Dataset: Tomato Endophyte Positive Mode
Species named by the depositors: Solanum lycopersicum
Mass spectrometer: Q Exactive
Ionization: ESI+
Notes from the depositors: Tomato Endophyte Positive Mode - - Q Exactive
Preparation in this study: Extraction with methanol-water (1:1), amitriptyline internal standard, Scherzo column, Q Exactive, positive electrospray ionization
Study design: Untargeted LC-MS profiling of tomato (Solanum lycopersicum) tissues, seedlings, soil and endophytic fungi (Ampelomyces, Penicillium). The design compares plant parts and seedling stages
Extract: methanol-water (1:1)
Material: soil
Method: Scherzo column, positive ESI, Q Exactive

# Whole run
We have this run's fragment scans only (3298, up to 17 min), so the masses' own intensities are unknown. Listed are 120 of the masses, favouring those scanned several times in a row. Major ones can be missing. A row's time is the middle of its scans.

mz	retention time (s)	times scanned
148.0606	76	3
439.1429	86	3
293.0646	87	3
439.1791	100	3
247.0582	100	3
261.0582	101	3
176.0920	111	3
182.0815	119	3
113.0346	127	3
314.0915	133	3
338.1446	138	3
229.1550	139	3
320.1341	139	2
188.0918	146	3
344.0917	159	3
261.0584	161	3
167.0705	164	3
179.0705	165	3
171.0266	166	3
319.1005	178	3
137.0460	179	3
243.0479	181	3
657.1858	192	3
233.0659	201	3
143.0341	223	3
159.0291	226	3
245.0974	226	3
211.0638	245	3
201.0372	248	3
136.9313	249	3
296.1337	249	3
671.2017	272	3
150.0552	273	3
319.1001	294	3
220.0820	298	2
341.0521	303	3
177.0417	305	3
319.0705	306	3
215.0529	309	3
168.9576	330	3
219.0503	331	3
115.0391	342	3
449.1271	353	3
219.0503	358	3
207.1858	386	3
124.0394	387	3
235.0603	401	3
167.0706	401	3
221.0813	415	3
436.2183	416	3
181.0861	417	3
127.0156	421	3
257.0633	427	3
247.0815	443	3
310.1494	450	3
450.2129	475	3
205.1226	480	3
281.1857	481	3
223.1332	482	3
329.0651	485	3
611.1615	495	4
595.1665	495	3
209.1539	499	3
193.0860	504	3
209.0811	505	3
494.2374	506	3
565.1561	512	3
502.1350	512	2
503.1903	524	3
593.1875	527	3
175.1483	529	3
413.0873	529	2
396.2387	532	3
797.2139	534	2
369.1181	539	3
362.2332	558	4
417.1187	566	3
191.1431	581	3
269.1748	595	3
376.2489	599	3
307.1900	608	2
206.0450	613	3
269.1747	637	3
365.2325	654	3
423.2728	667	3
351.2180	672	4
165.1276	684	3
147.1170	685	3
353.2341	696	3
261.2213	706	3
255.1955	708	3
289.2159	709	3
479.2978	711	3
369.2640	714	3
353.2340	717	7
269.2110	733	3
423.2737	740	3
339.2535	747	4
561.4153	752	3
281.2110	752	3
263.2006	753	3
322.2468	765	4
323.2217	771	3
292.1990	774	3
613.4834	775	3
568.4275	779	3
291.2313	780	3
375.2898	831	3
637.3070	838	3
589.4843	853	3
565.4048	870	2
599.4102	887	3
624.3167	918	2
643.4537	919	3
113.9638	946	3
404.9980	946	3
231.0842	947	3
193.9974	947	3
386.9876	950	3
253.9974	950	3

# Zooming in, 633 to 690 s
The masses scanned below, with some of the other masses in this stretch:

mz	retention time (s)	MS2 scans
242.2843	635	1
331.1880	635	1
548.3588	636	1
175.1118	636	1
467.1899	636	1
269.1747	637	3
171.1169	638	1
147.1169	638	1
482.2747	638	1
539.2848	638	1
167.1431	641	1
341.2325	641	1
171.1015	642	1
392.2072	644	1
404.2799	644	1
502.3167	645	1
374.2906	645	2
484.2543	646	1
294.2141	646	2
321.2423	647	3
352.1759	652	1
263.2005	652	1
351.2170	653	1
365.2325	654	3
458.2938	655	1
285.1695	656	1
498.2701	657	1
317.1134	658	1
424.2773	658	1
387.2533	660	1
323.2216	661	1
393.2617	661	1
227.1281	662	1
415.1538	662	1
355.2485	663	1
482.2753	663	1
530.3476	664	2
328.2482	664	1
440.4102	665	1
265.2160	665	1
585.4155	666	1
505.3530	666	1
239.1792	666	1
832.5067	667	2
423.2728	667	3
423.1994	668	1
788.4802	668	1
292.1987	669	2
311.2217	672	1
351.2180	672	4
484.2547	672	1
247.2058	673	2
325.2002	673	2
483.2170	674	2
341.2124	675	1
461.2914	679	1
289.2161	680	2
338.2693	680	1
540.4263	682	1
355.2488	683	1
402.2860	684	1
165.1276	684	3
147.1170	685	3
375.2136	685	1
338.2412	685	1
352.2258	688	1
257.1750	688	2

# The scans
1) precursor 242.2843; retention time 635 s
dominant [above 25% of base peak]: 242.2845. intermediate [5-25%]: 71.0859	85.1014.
The ion is C16H36N+. Confidence 1.00.
Fragment ions: 242.2845: precursor; 85.1014: C6H13+ (loss of C10H23N); 71.0859: C5H11+ (loss of C11H25N)

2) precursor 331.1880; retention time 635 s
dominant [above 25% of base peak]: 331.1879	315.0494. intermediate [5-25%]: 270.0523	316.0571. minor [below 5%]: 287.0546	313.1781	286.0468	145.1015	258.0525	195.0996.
The ion is C18H28NaO4+. This scan alone may not settle the call.

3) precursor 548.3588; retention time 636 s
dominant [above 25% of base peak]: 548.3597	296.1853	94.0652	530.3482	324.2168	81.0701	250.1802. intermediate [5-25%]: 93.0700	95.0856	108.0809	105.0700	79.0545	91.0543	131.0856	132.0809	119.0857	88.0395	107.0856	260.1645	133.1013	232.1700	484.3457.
Ion formula probably C31H50NO7+. Confidence 0.76.
Fragment ions: 548.3597: precursor; 530.3482: C31H48NO6+ (loss of H2O); 324.2168: C18H30NO4+; 296.1853: C16H26NO4+; 260.1645: C16H22NO2+; 250.1802: C15H24NO2+; 232.1700: C15H22NO+; 133.1013: C10H13+; 132.0809: C9H10N+; 131.0856: C10H11+; 119.0857: C9H11+; 108.0809: C7H10N+; 107.0856: C8H11+; 105.0700: C8H9+; 95.0856: C7H11+; 94.0652: C6H8N+; 93.0700: C7H9+; 91.0543: C7H7+; 88.0395: C3H6NO2+; 81.0701: C6H9+; 79.0545: C6H7+

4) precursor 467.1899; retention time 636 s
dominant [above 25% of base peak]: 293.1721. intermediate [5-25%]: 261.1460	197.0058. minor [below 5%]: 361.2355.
Likely formula C21H32O10 ([M+Na]+, ion C21H32NaO10+). Confidence 0.96.
Fragment ions: 293.1721: C15H26NaO4+ (loss of C6H6O6); 261.1460: C14H22NaO3+; 197.0058: C6H6NaO6+

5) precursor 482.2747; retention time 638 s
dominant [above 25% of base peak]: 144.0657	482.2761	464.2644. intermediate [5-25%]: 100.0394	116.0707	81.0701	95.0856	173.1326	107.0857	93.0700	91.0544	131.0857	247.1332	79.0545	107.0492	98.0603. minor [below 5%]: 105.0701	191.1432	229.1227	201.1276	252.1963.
The ion is C25H40NO8+. Confidence 0.95.
Fragment ions: 482.2761: precursor; 464.2644: C25H38NO7+ (loss of H2O); 252.1963: C15H26NO2+; 247.1332: C15H19O3+; 229.1227: C15H17O2+; 201.1276: C14H17O+; 191.1432: C13H19O+; 173.1326: C13H17+; 144.0657: C6H10NO3+; 131.0857: C10H11+; 116.0707: C5H10NO2+; 107.0857: C8H11+; 107.0492: C7H7O+; 105.0701: C8H9+; 100.0394: C4H6NO2+; 98.0603: C5H8NO+; 95.0856: C7H11+; 93.0700: C7H9+; 91.0544: C7H7+; 81.0701: C6H9+; 79.0545: C6H7+

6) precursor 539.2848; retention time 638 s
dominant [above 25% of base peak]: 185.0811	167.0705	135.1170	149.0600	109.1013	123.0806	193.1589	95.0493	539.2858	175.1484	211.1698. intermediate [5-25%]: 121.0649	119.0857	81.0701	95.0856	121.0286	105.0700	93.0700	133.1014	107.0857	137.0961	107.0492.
Ion formula probably C28H43O10+. This ion alone may not settle the call. Confidence 0.80.
Fragment ions: 539.2858: precursor; 211.1698: C13H23O2+; 193.1589: C13H21O+; 185.0811: C9H13O4+; 175.1484: C13H19+; 167.0705: C9H11O3+; 149.0600: C9H9O2+; 137.0961: C9H13O+; 135.1170: C10H15+; 133.1014: C10H13+; 123.0806: C8H11O+; 121.0649: C8H9O+; 121.0286: C7H5O2+; 119.0857: C9H11+; 109.1013: C8H13+; 107.0857: C8H11+; 107.0492: C7H7O+; 105.0700: C8H9+; 95.0856: C7H11+; 95.0493: C6H7O+; 93.0700: C7H9+; 81.0701: C6H9+

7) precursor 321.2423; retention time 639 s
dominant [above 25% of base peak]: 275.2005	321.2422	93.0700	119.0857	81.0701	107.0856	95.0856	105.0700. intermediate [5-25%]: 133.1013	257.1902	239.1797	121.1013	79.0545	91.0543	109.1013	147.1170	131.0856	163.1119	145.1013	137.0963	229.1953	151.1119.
A weak lead: FA 18:4;O ethyl ester, C20H32O3, [M+H]+. Confidence 0.68.
Fragment ions: 321.2422: precursor; 275.2005: C18H27O2+ (loss of C2H6O); 257.1902: C18H25O+; 239.1797: C18H23+; 229.1953: C17H25+ (loss of C3H8O3); 163.1119: C11H15O+ (loss of C9H18O2); 151.1119: C10H15O+ (loss of C10H18O2); 147.1170: C11H15+ (loss of C9H18O3); 145.1013: C11H13+ (loss of C9H20O3); 137.0963: C9H13O+ (loss of C11H20O2); 133.1013: C10H13+ (loss of C10H20O3); 131.0856: C10H11+ (loss of C10H22O3); 121.1013: C9H13+; 119.0857: C9H11+; 109.1013: C8H13+; 107.0856: C8H11+; 105.0700: C8H9+; 95.0856: C7H11+; 93.0700: C7H9+; 91.0543: C7H7+; 81.0701: C6H9+; 79.0545: C6H7+

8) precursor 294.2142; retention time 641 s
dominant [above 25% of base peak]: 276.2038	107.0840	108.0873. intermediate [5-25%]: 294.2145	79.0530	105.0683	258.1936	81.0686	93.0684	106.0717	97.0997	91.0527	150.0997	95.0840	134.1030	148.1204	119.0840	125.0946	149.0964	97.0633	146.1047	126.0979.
The ion is C18H29O3+. The selected precursor is its M+1 isotope peak.

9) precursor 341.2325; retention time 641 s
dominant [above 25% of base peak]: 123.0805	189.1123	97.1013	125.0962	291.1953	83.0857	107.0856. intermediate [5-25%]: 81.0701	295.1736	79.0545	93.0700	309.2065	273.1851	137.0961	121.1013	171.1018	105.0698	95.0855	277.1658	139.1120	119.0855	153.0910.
A weak lead: FA 18:3;O3 methyl ester, C19H32O5, [M+H]+. Confidence 0.56.
Fragment ions: 309.2065: C18H29O4+ (loss of CH4O); 291.1953: C18H27O3+; 273.1851: C18H25O2+; 189.1123: C9H17O4+ (loss of C10H16O); 171.1018: C9H15O3+ (loss of C10H18O2); 153.0910: C9H13O2+ (loss of C10H20O3); 139.1120: C9H15O+; 137.0961: C9H13O+; 125.0962: C8H13O+; 123.0805: C8H11O+; 121.1013: C9H13+; 119.0855: C9H11+; 107.0856: C8H11+; 105.0698: C8H9+; 97.1013: C7H13+; 95.0855: C7H11+; 93.0700: C7H9+; 83.0857: C6H11+; 81.0701: C6H9+; 79.0545: C6H7+

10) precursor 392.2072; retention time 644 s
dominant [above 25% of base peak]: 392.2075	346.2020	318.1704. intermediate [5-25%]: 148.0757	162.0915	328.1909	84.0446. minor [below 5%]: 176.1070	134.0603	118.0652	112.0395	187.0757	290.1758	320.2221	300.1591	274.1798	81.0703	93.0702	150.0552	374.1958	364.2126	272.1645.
Likely formula C21H29NO6 ([M+H]+, ion C21H30NO6+). Confidence 0.84.
Fragment ions: 392.2075: precursor; 374.1958: C21H28NO5+ (loss of H2O); 364.2126: C20H30NO5+ (loss of CO); 346.2020: C20H28NO4+ (loss of CH2O2); 328.1909: C20H26NO3+ (loss of CH2O2 + H2O); 320.2221: C19H30NO3+ (loss of C2O3); 318.1704: C18H24NO4+ (loss of C3H6O2); 300.1591: C18H22NO3+ (loss of C3H8O3); 290.1758: C17H24NO3+ (loss of C4H6O3); 274.1798: C17H24NO2+ (loss of C4H6O4); 272.1645: C17H22NO2+ (loss of C4H8O4); 187.0757: C12H11O2+; 176.1070: C11H14NO+; 162.0915: C10H12NO+; 150.0552: C8H8NO2+; 148.0757: C9H10NO+; 134.0603: C8H8NO+; 118.0652: C8H8N+; 112.0395: C5H6NO2+; 93.0702: C7H9+; 84.0446: C4H6NO+; 81.0703: C6H9+

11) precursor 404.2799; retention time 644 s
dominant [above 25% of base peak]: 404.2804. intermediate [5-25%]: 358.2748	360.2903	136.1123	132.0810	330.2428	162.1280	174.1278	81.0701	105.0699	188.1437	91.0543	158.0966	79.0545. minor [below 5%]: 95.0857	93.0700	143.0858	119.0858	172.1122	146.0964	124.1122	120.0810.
Likely formula C24H37NO4 ([M+H]+, ion C24H38NO4+). Confidence 0.85.
Fragment ions: 404.2804: precursor; 360.2903: C23H38NO2+ (loss of CO2); 358.2748: C23H36NO2+ (loss of CH2O2); 330.2428: C21H32NO2+ (loss of C3H6O2); 188.1437: C13H18N+; 174.1278: C12H16N+; 172.1122: C12H14N+; 162.1280: C11H16N+; 158.0966: C11H12N+; 146.0964: C10H12N+; 143.0858: C11H11+; 136.1123: C9H14N+; 132.0810: C9H10N+; 124.1122: C8H14N+; 120.0810: C8H10N+; 119.0858: C9H11+; 105.0699: C8H9+; 95.0857: C7H11+; 93.0700: C7H9+; 91.0543: C7H7+; 81.0701: C6H9+; 79.0545: C6H7+

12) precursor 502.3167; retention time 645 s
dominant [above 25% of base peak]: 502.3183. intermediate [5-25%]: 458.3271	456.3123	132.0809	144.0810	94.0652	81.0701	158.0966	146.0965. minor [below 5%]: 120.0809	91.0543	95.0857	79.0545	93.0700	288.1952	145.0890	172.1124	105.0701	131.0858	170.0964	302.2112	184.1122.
The ion is C29H44NO6+. Confidence 0.98.
Fragment ions: 502.3183: precursor; 458.3271: C28H44NO4+ (loss of CO2); 456.3123: C28H42NO4+ (loss of CH2O2); 302.2112: C19H28NO2+; 288.1952: C18H26NO2+; 184.1122: C13H14N+; 172.1124: C12H14N+; 170.0964: C12H12N+; 158.0966: C11H12N+; 146.0965: C10H12N+; 145.0890: C10H11N+•; 144.0810: C10H10N+; 132.0809: C9H10N+; 131.0858: C10H11+; 120.0809: C8H10N+; 105.0701: C8H9+; 95.0857: C7H11+; 94.0652: C6H8N+; 93.0700: C7H9+; 91.0543: C7H7+; 81.0701: C6H9+; 79.0545: C6H7+

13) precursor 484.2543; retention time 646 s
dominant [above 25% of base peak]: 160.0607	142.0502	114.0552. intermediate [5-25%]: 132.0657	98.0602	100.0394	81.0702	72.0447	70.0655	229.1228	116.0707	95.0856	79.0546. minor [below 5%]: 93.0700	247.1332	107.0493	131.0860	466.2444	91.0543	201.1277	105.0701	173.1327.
Ion formula probably C24H38NO9+. Confidence 0.76.
Fragment ions: 466.2444: C24H36NO8+ (loss of H2O); 247.1332: C15H19O3+; 229.1228: C15H17O2+; 201.1277: C14H17O+; 173.1327: C13H17+; 160.0607: C6H10NO4+; 142.0502: C6H8NO3+; 132.0657: C5H10NO3+; 131.0860: C10H11+; 116.0707: C5H10NO2+; 114.0552: C5H8NO2+; 107.0493: C7H7O+; 105.0701: C8H9+; 100.0394: C4H6NO2+; 98.0602: C5H8NO+; 95.0856: C7H11+; 93.0700: C7H9+; 91.0543: C7H7+; 81.0702: C6H9+; 79.0546: C6H7+; 72.0447: C3H6NO+; 70.0655: C4H8N+

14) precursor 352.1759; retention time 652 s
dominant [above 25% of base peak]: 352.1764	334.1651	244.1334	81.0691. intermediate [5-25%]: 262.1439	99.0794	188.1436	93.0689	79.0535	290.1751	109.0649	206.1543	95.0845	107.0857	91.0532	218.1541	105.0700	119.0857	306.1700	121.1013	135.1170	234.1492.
The ion is C18H26NO6+. Confidence 0.96.
Fragment ions: 352.1764: precursor; 334.1651: C18H24NO5+ (loss of H2O); 306.1700: C17H24NO4+ (loss of CH2O2); 290.1751: C17H24NO3+ (loss of CH2O3); 262.1439: C15H20NO3+ (loss of C3H6O3); 244.1334: C15H18NO2+ (loss of C3H8O4); 234.1492: C14H20NO2+ (loss of C4H6O4); 218.1541: C14H20NO+ (loss of C4H6O5); 206.1543: C13H20NO+ (loss of C5H6O5); 188.1436: C13H18N+ (loss of C5H8O6); 135.1170: C10H15+; 121.1013: C9H13+; 119.0857: C9H11+; 109.0649: C7H9O+; 107.0857: C8H11+; 105.0700: C8H9+; 81.0691: C6H9+; 79.0535: C6H7+

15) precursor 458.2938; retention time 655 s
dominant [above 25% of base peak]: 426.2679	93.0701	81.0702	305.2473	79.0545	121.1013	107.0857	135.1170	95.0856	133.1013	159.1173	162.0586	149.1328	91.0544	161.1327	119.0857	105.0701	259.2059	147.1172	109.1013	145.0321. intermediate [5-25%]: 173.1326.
Ion formula probably C24H44NO5S+. Confidence 0.82.
Fragment ions: 426.2679: C23H40NO4S+ (loss of CH4O); 305.2473: C20H33O2+ (loss of C4H11NO3S); 259.2059: C18H27O+; 173.1326: C13H17+; 162.0586: C6H12NO2S+; 161.1327: C12H17+; 159.1173: C12H15+; 149.1328: C11H17+; 147.1172: C11H15+; 145.0321: C6H9O2S+; 135.1170: C10H15+; 133.1013: C10H13+; 121.1013: C9H13+; 119.0857: C9H11+; 109.1013: C8H13+; 107.0857: C8H11+; 105.0701: C8H9+; 95.0856: C7H11+; 93.0701: C7H9+; 91.0544: C7H7+; 81.0702: C6H9+; 79.0545: C6H7+

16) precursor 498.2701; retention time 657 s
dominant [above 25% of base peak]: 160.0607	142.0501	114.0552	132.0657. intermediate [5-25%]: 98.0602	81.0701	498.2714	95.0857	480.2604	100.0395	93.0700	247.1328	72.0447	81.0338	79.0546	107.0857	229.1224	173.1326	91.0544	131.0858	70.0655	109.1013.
Ion formula probably C25H40NO9+. Confidence 0.86.
Fragment ions: 498.2714: precursor; 480.2604: C25H38NO8+ (loss of H2O); 247.1328: C15H19O3+; 229.1224: C15H17O2+; 173.1326: C13H17+; 160.0607: C6H10NO4+; 142.0501: C6H8NO3+; 132.0657: C5H10NO3+; 131.0858: C10H11+; 114.0552: C5H8NO2+; 109.1013: C8H13+; 107.0857: C8H11+; 100.0395: C4H6NO2+; 98.0602: C5H8NO+; 95.0857: C7H11+; 93.0700: C7H9+; 91.0544: C7H7+; 81.0701: C6H9+; 81.0338: C5H5O+; 79.0546: C6H7+; 72.0447: C3H6NO+; 70.0655: C4H8N+

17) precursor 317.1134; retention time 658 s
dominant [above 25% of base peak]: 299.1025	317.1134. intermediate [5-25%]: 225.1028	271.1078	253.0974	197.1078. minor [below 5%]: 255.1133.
The ion is C16H17N2O5+. Confidence 0.98.
Fragment ions: 317.1134: precursor; 299.1025: C16H15N2O4+ (loss of H2O); 271.1078: C15H15N2O3+ (loss of CH2O2); 255.1133: C15H15N2O2+ (loss of CH2O3); 253.0974: C15H13N2O2+ (loss of CH2O2 + H2O); 225.1028: C14H13N2O+ (loss of C2H4O4); 197.1078: C13H13N2+ (loss of C3H4O5)

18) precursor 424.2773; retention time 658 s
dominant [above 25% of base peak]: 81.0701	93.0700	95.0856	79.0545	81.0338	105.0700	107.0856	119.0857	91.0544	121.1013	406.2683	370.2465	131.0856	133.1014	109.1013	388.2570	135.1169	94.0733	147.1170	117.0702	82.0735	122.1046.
Ion formula probably C24H39O6+. The selected precursor is its M+1 isotope peak. Confidence 0.88.

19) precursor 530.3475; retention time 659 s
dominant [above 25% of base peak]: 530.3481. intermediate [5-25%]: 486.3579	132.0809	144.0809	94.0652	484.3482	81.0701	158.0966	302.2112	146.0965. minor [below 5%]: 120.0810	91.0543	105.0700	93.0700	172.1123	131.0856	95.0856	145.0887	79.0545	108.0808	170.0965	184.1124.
Ion formula probably C31H48NO6+. Confidence 0.76.
Fragment ions: 530.3481: precursor; 486.3579: C30H48NO4+ (loss of CO2); 302.2112: C19H28NO2+; 184.1124: C13H14N+; 172.1123: C12H14N+; 170.0965: C12H12N+; 158.0966: C11H12N+; 146.0965: C10H12N+; 145.0887: C10H11N+•; 144.0809: C10H10N+; 132.0809: C9H10N+; 131.0856: C10H11+; 120.0810: C8H10N+; 108.0808: C7H10N+; 105.0700: C8H9+; 95.0856: C7H11+; 94.0652: C6H8N+; 93.0700: C7H9+; 91.0543: C7H7+; 81.0701: C6H9+; 79.0545: C6H7+

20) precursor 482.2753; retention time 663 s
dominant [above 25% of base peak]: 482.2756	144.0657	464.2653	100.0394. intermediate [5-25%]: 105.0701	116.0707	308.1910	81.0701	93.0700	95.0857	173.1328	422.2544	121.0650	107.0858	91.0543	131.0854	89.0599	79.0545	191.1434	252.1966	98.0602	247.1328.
The ion is C25H40NO8+. Confidence 0.95.
Fragment ions: 482.2756: precursor; 464.2653: C25H38NO7+ (loss of H2O); 422.2544: C23H36NO6+ (loss of C2H4O2); 252.1966: C15H26NO2+; 247.1328: C15H19O3+; 191.1434: C13H19O+; 173.1328: C13H17+; 144.0657: C6H10NO3+; 131.0854: C10H11+; 121.0650: C8H9O+; 116.0707: C5H10NO2+; 107.0858: C8H11+; 105.0701: C8H9+; 100.0394: C4H6NO2+; 98.0602: C5H8NO+; 95.0857: C7H11+; 93.0700: C7H9+; 91.0543: C7H7+; 89.0599: C4H9O2+; 81.0701: C6H9+; 79.0545: C6H7+

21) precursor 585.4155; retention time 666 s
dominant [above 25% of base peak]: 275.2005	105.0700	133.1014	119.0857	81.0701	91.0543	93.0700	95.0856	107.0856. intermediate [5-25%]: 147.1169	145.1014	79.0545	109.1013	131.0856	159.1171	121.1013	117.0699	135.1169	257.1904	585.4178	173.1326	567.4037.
The ion is C36H57O6+. Confidence 0.94.
Fragment ions: 585.4178: precursor; 567.4037: C36H55O5+ (loss of H2O); 275.2005: C18H27O2+; 257.1904: C18H25O+; 173.1326: C13H17+; 159.1171: C12H15+; 147.1169: C11H15+; 145.1014: C11H13+; 135.1169: C10H15+; 133.1014: C10H13+; 131.0856: C10H11+; 121.1013: C9H13+; 119.0857: C9H11+; 117.0699: C9H9+; 109.1013: C8H13+; 107.0856: C8H11+; 105.0700: C8H9+; 95.0856: C7H11+; 93.0700: C7H9+; 91.0543: C7H7+; 81.0701: C6H9+; 79.0545: C6H7+

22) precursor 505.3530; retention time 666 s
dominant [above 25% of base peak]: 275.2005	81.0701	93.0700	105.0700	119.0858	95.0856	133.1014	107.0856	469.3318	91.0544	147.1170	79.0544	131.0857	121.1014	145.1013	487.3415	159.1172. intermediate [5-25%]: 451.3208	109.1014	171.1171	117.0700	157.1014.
The ion is C30H49O6+. Confidence 0.99.
Fragment ions: 487.3415: C30H47O5+ (loss of H2O); 469.3318: C30H45O4+ (loss of 2 H2O); 451.3208: C30H43O3+ (loss of 3 H2O); 275.2005: C18H27O2+; 171.1171: C13H15+; 159.1172: C12H15+; 157.1014: C12H13+; 147.1170: C11H15+; 145.1013: C11H13+; 133.1014: C10H13+; 131.0857: C10H11+; 121.1014: C9H13+; 119.0858: C9H11+; 117.0700: C9H9+; 109.1014: C8H13+; 107.0856: C8H11+; 105.0700: C8H9+; 95.0856: C7H11+; 93.0700: C7H9+; 91.0544: C7H7+; 81.0701: C6H9+; 79.0544: C6H7+

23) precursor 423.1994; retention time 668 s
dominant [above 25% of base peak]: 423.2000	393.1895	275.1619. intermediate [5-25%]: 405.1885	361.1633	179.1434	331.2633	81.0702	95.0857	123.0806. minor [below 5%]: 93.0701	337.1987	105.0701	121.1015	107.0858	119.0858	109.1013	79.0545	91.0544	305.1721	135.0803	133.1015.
Likely formula C20H32O8 ([M+Na]+, ion C20H32NaO8+). Confidence 0.93.
Fragment ions: 423.2000: precursor; 405.1885: C20H30NaO7+ (loss of H2O); 393.1895: C19H30NaO7+ (loss of CH2O); 361.1633: C18H26NaO6+ (loss of C2H6O2); 337.1987: C17H30NaO5+ (loss of C3H2O3); 305.1721: C16H26NaO4+ (loss of C4H6O4); 275.1619: C15H24NaO3+ (loss of C5H8O5); 179.1434: C12H19O+; 135.0803: C9H11O+; 133.1015: C10H13+; 123.0806: C8H11O+; 121.1015: C9H13+; 119.0858: C9H11+; 109.1013: C8H13+; 107.0858: C8H11+; 105.0701: C8H9+; 95.0857: C7H11+; 93.0701: C7H9+; 91.0544: C7H7+; 81.0702: C6H9+; 79.0545: C6H7+

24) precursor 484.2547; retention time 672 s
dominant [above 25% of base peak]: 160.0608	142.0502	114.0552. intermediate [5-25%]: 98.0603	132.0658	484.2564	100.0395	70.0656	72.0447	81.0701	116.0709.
Ion formula probably C24H38NO9+. Confidence 0.76.
Fragment ions: 484.2564: precursor; 160.0608: C6H10NO4+; 142.0502: C6H8NO3+; 132.0658: C5H10NO3+; 116.0709: C5H10NO2+; 114.0552: C5H8NO2+; 100.0395: C4H6NO2+; 98.0603: C5H8NO+; 81.0701: C6H9+; 72.0447: C3H6NO+; 70.0656: C4H8N+

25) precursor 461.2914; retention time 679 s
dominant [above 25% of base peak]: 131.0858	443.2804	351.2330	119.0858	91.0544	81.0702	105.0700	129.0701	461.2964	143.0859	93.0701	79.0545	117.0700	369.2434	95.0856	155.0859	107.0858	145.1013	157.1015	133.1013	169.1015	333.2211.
Formula candidates: C27H41O6+, score 0.64; C28H37N4O2+, score 0.10. Under C27H41O6+: assigned product ions: 443.2804 C27H39O5+, 369.2434 C24H33O3+, 351.2330 C24H31O2+, 333.2211 C24H29O+, 169.1015 C13H13+, 157.1015 C12H13+, 155.0859 C12H11+, 145.1013 C11H13+, 143.0859 C11H11+, 133.1013 C10H13+, 131.0858 C10H11+, 129.0701 C10H9+, 119.0858 C9H11+, 117.0700 C9H9+, 107.0858 C8H11+, 105.0700 C8H9+, 95.0856 C7H11+, 93.0701 C7H9+, 91.0544 C7H7+, 81.0702 C6H9+, 79.0545 C6H7+. Losses from the precursor: H2O to 443.2804.

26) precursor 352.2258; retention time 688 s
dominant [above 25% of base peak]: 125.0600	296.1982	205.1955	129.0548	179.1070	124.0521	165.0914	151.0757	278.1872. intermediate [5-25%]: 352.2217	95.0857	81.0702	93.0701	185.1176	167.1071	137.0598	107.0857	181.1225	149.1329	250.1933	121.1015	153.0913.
Formula candidates: C16H35NO5P+, score 0.20. Low-mass fragments fit 149.1329 C11H17+, 129.0548 C6H9O3+, 125.0600 C7H9O2+, 121.1015 C9H13+, 107.0857 C8H11+, 95.0857 C7H11+, 93.0701 C7H9+, 81.0702 C6H9+.

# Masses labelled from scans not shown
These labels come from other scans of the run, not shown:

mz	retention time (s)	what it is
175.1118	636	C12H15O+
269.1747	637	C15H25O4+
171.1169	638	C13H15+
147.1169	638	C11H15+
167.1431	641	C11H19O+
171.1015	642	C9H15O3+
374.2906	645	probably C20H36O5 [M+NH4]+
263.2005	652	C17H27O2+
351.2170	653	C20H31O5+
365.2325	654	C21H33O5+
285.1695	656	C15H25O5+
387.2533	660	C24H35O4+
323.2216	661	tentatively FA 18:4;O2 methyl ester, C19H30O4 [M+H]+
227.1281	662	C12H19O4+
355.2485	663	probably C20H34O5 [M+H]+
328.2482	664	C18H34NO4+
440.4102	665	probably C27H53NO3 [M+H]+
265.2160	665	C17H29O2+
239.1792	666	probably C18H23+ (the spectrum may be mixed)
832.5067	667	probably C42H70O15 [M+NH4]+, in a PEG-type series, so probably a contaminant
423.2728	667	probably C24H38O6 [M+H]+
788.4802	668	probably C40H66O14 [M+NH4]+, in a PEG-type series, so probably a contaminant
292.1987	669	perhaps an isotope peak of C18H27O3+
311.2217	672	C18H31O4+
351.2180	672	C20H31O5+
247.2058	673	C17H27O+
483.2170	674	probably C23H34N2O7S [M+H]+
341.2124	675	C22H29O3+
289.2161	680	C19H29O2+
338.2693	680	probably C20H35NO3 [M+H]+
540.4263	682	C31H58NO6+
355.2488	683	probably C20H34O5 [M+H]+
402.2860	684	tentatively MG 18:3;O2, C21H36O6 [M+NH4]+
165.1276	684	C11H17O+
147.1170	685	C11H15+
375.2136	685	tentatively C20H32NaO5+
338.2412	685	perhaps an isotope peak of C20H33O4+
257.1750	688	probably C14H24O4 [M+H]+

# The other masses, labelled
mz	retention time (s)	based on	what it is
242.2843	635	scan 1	C16H36N+
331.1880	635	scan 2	probably C18H28NaO4+
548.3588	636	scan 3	tentatively C31H50NO7+
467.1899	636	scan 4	probably C21H32O10 [M+Na]+
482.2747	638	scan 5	C25H40NO8+
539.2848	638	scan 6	tentatively C28H43O10+
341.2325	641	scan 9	tentatively FA 18:3;O3 methyl ester, C19H32O5 [M+H]+
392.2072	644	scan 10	probably C21H29NO6 [M+H]+
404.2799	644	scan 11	probably C24H37NO4 [M+H]+
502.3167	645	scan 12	C29H44NO6+
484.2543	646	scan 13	tentatively C24H38NO9+
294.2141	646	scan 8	perhaps an isotope peak of C18H29O3+
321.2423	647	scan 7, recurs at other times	tentatively FA 18:4;O ethyl ester, C20H32O3 [M+H]+ (perhaps background, or a peak's tail)
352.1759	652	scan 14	C18H26NO6+
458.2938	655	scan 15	tentatively C24H44NO5S+
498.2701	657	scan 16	tentatively C25H40NO9+
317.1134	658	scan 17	C16H17N2O5+
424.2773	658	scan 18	perhaps an isotope peak of C24H39O6+
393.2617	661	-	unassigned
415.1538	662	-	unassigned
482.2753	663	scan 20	C25H40NO8+
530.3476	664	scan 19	tentatively C31H48NO6+
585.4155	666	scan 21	C36H57O6+
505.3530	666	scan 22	C30H49O6+
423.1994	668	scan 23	probably C20H32O8 [M+Na]+
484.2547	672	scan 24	tentatively C24H38NO9+
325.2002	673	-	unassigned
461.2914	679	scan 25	unassigned
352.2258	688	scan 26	unassigned